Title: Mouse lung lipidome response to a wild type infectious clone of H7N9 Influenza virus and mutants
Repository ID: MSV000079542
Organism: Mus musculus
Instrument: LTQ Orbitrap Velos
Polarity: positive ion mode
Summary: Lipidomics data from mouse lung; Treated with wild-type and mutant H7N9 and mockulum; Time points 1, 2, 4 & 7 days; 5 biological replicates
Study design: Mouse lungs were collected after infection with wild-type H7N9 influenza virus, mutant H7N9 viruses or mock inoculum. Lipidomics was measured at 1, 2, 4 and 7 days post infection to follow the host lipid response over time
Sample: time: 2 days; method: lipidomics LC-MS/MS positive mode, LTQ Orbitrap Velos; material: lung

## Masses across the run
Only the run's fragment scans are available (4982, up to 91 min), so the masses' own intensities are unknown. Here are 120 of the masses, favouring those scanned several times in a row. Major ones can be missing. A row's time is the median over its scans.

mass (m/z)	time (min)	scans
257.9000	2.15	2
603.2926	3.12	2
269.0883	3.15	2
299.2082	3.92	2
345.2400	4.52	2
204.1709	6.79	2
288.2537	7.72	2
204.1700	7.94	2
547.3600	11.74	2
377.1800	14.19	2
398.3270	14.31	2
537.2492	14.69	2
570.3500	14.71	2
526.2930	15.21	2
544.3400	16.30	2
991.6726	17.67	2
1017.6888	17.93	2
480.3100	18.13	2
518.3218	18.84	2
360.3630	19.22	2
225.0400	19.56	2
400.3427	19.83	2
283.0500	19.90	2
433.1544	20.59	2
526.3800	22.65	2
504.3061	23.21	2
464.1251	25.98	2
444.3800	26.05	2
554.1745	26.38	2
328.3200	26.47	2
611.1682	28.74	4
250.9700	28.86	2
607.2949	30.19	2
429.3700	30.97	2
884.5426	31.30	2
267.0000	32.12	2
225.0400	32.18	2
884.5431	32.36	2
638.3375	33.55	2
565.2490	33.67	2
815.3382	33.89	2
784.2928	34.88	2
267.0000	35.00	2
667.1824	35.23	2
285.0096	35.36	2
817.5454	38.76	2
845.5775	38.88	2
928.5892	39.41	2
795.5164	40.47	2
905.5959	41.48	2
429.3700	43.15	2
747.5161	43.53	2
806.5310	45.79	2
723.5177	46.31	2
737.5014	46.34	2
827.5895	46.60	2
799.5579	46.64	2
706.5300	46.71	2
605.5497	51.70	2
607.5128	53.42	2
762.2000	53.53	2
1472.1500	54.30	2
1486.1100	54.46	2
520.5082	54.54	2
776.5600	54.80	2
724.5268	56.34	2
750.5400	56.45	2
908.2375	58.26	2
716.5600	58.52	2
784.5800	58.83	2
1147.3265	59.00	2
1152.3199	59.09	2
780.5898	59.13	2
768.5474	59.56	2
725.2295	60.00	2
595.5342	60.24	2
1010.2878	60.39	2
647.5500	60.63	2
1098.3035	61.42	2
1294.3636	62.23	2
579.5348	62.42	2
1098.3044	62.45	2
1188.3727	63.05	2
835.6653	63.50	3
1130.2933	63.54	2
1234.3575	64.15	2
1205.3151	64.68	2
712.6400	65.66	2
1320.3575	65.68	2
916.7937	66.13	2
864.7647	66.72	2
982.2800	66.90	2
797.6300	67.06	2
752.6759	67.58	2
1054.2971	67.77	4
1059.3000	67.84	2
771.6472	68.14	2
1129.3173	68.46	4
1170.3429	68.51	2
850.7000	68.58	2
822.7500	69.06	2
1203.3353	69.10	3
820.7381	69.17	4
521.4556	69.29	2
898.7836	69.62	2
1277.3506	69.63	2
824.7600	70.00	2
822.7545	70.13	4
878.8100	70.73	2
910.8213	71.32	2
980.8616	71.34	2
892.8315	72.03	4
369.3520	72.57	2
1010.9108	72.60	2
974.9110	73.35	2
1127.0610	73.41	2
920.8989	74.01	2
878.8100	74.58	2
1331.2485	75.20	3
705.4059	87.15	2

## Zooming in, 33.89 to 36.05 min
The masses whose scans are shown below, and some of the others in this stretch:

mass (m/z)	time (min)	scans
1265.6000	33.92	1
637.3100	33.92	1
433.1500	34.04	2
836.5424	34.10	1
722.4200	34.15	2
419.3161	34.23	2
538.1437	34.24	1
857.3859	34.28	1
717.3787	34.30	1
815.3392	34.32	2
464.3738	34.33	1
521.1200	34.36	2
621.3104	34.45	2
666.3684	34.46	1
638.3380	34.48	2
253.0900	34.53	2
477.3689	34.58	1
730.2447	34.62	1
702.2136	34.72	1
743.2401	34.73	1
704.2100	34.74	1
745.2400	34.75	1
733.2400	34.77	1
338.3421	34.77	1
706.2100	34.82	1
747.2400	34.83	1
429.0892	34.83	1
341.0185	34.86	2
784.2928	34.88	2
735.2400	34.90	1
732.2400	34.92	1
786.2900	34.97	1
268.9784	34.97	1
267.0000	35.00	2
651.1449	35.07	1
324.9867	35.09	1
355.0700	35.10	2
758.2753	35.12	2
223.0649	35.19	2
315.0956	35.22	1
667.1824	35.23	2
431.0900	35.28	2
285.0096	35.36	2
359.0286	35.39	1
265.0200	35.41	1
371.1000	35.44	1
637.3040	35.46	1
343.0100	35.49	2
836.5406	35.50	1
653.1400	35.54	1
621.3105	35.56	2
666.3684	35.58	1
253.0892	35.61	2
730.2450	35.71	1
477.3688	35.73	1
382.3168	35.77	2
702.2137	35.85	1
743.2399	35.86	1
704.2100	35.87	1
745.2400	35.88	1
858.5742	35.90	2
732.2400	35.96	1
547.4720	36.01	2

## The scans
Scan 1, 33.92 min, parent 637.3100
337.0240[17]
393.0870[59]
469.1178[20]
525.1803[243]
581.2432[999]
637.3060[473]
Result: Tentative formulas, best first: C29H49O15+, score 0.31. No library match.

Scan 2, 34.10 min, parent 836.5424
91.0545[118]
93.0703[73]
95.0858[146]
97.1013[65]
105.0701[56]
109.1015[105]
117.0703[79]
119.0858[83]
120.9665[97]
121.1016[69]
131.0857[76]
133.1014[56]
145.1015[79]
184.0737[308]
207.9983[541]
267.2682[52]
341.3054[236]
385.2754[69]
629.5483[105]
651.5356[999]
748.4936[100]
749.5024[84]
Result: Lipid: PS 40:6 (C46H78NO10P, [M+H]+).
Peaks: 748.4936 C42H71NO8P+ (C4H8O2 lost); 629.5483 C41H73O4+; 385.2754 C25H37O3+; 341.3054 C21H41O3+; 267.2682 C18H35O+; 145.1015 C11H13+; 133.1014 C10H13+; 131.0857 C10H11+; 121.1016 C9H13+; 119.0858 C9H11+; 117.0703 C9H9+; 109.1015 C8H13+; 105.0701 C8H9+; 97.1013 C7H13+; 95.0858 C7H11+; 93.0703 C7H9+; 91.0545 C7H7+

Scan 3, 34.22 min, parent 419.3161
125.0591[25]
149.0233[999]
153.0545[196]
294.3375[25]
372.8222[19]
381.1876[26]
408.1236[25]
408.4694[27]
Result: Likely formula C26H42O4 ([M+H]+, ion C26H43O4+).
Peaks: 153.0545 C8H9O3+; 149.0233 C8H5O3+
Ranked candidates for C26H42O4 [M+H]+: Diisononyl phthalate, CC(C)CCCCCCOC(=O)c1ccccc1C(=O)OCCCCCCC(C)C 0.18; Octyl decyl phthalate, CCCCCCCCCCOC(=O)c1ccccc1C(=O)OCCCCCCCC 0.05; Dinonyl phthalate, CCCCCCCCCOC(=O)c1ccccc1C(=O)OCCCCCCCCC 0.04; none of these 0.73

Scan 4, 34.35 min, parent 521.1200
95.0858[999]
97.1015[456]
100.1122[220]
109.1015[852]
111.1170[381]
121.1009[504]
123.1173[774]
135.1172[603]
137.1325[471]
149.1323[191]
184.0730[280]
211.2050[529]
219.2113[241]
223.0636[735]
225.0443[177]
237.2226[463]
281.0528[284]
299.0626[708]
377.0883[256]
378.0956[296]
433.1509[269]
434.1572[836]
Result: Fragments with one fitting formula: 149.1323 C11H17+, 137.1325 C10H17+, 135.1172 C10H15+, 123.1173 C9H15+, 121.1009 C9H13+, 111.1170 C8H15+, 109.1015 C8H13+, 100.1122 C6H14N+, 97.1015 C7H13+, 95.0858 C7H11+. Formula: undetermined. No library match.

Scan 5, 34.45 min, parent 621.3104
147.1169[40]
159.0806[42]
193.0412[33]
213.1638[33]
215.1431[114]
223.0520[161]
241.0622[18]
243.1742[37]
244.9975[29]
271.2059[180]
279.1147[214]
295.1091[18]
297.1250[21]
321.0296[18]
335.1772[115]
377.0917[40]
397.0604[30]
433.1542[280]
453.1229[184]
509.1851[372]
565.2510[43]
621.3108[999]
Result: Likely formula C33H50O7P2 ([M+H]+, ion C33H51O7P2+).
Peaks: 621.3108 precursor; 565.2510 C29H43O7P2+ (C4H8 lost); 509.1851 C25H35O7P2+; 453.1229 C21H27O7P2+; 433.1542 C19H31O7P2+; 397.0604 C17H19O7P2+; 377.0917 C15H23O7P2+; 335.1772 C19H28O3P+; 321.0296 C11H15O7P2+; 297.1250 C15H22O4P+; 279.1147 C15H20O3P+; 271.2059 C19H27O+; 244.9975 C5H11O7P2+; 243.1742 C17H23O+; 241.0622 C11H14O4P+; 223.0520 C11H12O3P+; 215.1431 C15H19O+; 213.1638 C16H21+; 159.0806 C11H11O+; 147.1169 C11H15+

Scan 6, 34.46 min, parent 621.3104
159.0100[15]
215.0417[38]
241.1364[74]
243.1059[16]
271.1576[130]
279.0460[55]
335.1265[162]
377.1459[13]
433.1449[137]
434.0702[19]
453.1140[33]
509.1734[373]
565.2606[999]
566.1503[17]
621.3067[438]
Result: Composition C33H51O7P2+; not identified further. This scan alone may not settle the call.

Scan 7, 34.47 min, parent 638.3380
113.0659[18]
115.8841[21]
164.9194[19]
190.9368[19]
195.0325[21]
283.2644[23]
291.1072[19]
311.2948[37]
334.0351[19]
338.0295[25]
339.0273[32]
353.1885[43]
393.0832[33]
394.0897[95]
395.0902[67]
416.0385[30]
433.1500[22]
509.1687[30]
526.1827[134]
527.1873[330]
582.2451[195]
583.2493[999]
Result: Best ion formula, uncertain: C33H54NO7P2+. Another ion of the same compound would help confirm this. Much of the strong signal is not assigned to this ion.

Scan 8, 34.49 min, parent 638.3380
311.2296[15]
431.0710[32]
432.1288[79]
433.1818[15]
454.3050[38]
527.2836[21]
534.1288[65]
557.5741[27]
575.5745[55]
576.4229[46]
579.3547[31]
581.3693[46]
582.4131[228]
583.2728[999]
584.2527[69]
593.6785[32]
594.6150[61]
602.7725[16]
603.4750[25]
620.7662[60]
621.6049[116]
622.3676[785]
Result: Best ion formula, uncertain: C33H54NO7P2+. Another ion of the same compound would help confirm this. Much of the strong signal is not assigned to this ion.

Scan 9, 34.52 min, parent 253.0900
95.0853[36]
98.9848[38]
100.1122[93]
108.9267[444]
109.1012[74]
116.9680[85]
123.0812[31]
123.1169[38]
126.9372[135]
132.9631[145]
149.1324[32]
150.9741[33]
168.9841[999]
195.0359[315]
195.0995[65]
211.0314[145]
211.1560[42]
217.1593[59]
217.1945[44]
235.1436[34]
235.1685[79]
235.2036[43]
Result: Fragments with one fitting formula: 109.1012 C8H13+. Formula: undetermined. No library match.

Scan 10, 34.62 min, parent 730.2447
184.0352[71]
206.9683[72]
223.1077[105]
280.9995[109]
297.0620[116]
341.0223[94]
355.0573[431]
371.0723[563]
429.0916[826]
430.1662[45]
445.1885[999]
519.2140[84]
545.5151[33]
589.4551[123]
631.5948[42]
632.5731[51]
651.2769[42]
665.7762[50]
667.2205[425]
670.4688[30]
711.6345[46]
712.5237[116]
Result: Tentative formulas, best first: C34H40N3O15+, score 0.09. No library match.

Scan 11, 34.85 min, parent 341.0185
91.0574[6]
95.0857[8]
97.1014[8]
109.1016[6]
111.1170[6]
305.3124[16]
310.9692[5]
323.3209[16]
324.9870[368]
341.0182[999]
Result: Tentative formulas, best first: C10H15O9P2+, score 0.41. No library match.

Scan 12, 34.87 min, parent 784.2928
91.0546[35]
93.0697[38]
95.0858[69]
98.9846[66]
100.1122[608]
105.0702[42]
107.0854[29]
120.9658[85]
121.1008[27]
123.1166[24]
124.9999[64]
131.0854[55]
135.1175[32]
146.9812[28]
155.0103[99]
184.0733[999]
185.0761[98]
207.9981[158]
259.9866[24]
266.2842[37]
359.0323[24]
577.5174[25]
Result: Fragments with one fitting formula: 131.0854 C10H11+, 100.1122 C6H14N+, 95.0858 C7H11+. Formula: undetermined. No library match.

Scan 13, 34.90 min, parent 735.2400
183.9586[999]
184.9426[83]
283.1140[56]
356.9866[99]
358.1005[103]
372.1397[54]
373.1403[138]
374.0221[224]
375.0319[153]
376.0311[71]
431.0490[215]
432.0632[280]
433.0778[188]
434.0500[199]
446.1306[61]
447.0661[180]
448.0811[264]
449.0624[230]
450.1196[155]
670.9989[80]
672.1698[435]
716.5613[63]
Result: Tentative formulas, best first: C29H43N4O16S+, score 0.09. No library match.

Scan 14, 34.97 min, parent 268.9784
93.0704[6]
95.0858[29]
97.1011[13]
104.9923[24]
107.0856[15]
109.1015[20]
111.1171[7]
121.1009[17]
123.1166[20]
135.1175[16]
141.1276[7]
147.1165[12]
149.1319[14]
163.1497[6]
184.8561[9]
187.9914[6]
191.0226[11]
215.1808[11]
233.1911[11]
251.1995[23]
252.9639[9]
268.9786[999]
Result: Formula: undetermined. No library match.

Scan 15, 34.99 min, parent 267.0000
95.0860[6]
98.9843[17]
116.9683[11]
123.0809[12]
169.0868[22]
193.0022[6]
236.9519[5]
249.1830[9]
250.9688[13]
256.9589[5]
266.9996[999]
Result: Reads as inorganic or metal-containing ion. This scan alone may not settle the call.

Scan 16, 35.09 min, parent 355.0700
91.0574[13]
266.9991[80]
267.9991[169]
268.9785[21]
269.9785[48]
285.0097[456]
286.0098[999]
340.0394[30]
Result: Reads as siloxane background ion. This scan alone may not settle the call.

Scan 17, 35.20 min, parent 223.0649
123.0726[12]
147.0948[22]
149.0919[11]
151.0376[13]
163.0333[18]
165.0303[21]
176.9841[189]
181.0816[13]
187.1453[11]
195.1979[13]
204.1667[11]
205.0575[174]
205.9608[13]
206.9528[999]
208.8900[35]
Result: Reads as siloxane background ion. This scan alone may not settle the call.

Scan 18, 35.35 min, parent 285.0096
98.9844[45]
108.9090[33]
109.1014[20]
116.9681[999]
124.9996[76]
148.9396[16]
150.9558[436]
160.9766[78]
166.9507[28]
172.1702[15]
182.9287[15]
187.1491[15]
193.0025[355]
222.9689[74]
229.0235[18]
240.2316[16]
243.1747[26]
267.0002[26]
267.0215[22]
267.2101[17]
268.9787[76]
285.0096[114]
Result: Reads as inorganic or metal-containing ion.

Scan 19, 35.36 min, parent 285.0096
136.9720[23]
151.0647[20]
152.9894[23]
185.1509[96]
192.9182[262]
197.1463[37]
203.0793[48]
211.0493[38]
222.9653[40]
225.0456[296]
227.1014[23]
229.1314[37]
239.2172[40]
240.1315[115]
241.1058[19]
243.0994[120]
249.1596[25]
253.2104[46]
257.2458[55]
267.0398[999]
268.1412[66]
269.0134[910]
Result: Reads as inorganic or metal-containing ion. This scan alone may not settle the call.

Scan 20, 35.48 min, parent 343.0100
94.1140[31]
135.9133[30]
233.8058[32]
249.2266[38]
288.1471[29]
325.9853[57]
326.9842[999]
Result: Reads as inorganic or metal-containing ion.

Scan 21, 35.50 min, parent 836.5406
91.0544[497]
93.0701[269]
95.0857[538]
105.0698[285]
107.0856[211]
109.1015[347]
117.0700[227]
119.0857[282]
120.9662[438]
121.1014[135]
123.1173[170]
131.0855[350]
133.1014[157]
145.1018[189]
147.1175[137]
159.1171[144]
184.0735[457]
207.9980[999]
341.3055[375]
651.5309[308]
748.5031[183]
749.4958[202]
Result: Tentatively the lipid PS 40:6 (C46H78NO10P, [M+H]+).
Peaks: 341.3055 C21H41O3+; 184.0735 C5H15NO4P+; 159.1171 C12H15+; 147.1175 C11H15+; 145.1018 C11H13+; 133.1014 C10H13+; 131.0855 C10H11+; 123.1173 C9H15+; 121.1014 C9H13+; 119.0857 C9H11+; 117.0700 C9H9+; 109.1015 C8H13+; 107.0856 C8H11+; 105.0698 C8H9+; 95.0857 C7H11+; 93.0701 C7H9+; 91.0544 C7H7+

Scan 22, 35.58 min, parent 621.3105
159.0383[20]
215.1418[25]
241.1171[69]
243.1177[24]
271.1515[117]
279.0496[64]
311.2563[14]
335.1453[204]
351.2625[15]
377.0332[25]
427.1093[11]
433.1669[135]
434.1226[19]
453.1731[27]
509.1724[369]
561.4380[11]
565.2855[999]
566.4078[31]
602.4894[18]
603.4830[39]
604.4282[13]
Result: Likely formula C33H50O7P2 ([M+H]+, ion C33H51O7P2+). This scan alone may not settle the call.
Peaks: 565.2855 C30H47O6P2+ (C3H4O lost); 335.1453 C25H19O+
Ranked candidates for C33H50O7P2 [M+H]+: CC(C)(C)c1ccc(OP2OCC3(CO2)COP(=O)(Oc2ccc(C(C)(C)C)cc2C(C)(C)C)OC3)c(C(C)(C)C)c1 0.29; CC(C)(C)c1ccc(OP2(=O)OCC3(CO2)COP(=O)(c2ccc(C(C)(C)C)cc2C(C)(C)C)OC3)c(C(C)(C)C)c1 (in silico) 0.03; none of these 0.68

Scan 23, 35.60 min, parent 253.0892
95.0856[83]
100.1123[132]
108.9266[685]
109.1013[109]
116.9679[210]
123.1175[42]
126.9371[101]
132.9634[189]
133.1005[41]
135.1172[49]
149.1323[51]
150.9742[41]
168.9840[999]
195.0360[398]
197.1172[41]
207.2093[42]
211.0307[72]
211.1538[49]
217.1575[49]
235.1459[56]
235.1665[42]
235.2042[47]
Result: Fragments with one fitting formula: 149.1323 C11H17+, 109.1013 C8H13+, 95.0856 C7H11+. Formula: undetermined. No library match.

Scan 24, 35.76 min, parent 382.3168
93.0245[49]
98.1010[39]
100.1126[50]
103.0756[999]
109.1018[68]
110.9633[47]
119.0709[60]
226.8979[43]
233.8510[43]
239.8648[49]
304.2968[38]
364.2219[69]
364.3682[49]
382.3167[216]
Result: Fragments with one fitting formula: 119.0709 C5H11O3+, 109.1018 C8H13+, 103.0756 C5H11O2+. Formula: undetermined. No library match.

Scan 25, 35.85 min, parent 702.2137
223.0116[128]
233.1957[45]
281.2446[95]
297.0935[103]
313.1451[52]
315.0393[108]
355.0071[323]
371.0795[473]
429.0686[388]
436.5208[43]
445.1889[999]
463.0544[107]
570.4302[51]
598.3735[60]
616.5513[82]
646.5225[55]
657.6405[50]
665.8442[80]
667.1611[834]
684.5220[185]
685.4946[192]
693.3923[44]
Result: Best formula C30H34F3N3O13 as [M+H]+; not identified further.
Peaks: 429.0686 C17H17O13+

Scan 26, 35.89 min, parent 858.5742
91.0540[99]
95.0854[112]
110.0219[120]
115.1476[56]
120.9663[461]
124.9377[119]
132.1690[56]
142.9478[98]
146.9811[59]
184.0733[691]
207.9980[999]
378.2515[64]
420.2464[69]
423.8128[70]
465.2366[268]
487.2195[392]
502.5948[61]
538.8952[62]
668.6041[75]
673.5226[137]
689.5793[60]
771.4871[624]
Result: Fragments with one fitting formula: 115.1476 C8H19+, 95.0854 C7H11+, 91.0540 C7H7+. Formula: undetermined. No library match.

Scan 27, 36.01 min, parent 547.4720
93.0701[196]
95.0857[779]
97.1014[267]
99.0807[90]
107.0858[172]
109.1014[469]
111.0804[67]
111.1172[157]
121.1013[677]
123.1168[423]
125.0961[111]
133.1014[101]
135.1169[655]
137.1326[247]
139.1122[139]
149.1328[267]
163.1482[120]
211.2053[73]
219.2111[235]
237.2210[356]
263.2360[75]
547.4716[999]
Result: Composition C35H63O4+; not identified further.
Peaks: 547.4716 precursor; 263.2360 C18H31O+; 237.2210 C16H29O+; 219.2111 C16H27+; 211.2053 C14H27O+; 163.1482 C12H19+; 149.1328 C11H17+; 139.1122 C9H15O+; 137.1326 C10H17+; 135.1169 C10H15+; 133.1014 C10H13+; 125.0961 C8H13O+; 123.1168 C9H15+; 121.1013 C9H13+; 111.1172 C8H15+; 111.0804 C7H11O+; 109.1014 C8H13+; 107.0858 C8H11+; 99.0807 C6H11O+; 97.1014 C7H13+; 95.0857 C7H11+; 93.0701 C7H9+

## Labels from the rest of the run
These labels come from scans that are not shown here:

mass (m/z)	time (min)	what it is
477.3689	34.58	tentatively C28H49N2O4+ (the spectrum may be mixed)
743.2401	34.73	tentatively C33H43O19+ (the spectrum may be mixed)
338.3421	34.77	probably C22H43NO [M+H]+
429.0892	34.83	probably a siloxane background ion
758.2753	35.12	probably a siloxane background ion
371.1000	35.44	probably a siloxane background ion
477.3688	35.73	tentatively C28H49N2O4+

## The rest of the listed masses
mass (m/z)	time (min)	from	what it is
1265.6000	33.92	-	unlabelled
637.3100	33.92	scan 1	unlabelled
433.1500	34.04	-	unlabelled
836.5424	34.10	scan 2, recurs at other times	PS 40:6, C46H78NO10P [M+H]+ (perhaps background, or a peak's tail)
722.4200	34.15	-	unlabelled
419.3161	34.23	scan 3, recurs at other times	probably C26H42O4 [M+H]+ (perhaps background, or a peak's tail)
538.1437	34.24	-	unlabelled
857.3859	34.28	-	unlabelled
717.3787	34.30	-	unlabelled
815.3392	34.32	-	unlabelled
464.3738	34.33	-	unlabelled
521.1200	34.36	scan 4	unlabelled
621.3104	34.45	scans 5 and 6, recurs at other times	probably C33H50O7P2 [M+H]+ (perhaps background, or a peak's tail)
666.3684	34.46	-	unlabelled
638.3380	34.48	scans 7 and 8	tentatively C33H54NO7P2+ (the spectrum may be mixed)
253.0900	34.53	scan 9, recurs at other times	unlabelled (perhaps background, or a peak's tail)
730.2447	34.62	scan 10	unlabelled
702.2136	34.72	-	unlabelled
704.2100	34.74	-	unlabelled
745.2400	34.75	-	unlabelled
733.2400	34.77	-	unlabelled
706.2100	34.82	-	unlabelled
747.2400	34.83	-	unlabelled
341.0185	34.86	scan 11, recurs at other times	unlabelled (perhaps background, or a peak's tail)
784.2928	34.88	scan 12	unlabelled
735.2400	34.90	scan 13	unlabelled
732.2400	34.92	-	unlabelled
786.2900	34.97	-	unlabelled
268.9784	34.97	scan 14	unlabelled
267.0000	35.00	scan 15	probably an inorganic or metal-containing ion
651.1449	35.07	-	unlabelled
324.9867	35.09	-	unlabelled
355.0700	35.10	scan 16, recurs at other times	probably a siloxane background ion (perhaps background, or a peak's tail)
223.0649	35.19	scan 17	probably a siloxane background ion
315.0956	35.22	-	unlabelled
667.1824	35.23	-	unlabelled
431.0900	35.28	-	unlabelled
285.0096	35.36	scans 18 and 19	probably an inorganic or metal-containing ion
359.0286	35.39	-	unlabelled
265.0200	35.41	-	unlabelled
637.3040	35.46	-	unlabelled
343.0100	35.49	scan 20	probably an inorganic or metal-containing ion
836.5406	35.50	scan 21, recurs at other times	tentatively PS 40:6, C46H78NO10P [M+H]+ (perhaps background, or a peak's tail)
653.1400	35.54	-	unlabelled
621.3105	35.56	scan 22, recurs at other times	probably C33H50O7P2 [M+H]+ (perhaps background, or a peak's tail)
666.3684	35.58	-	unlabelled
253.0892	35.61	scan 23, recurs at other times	unlabelled (perhaps background, or a peak's tail)
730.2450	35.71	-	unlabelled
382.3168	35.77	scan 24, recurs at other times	unlabelled (perhaps background, or a peak's tail)
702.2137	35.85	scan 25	probably C30H34F3N3O13 [M+H]+
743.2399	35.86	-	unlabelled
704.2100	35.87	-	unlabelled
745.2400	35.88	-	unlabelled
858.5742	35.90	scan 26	unlabelled
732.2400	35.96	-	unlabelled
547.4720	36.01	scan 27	C35H63O4+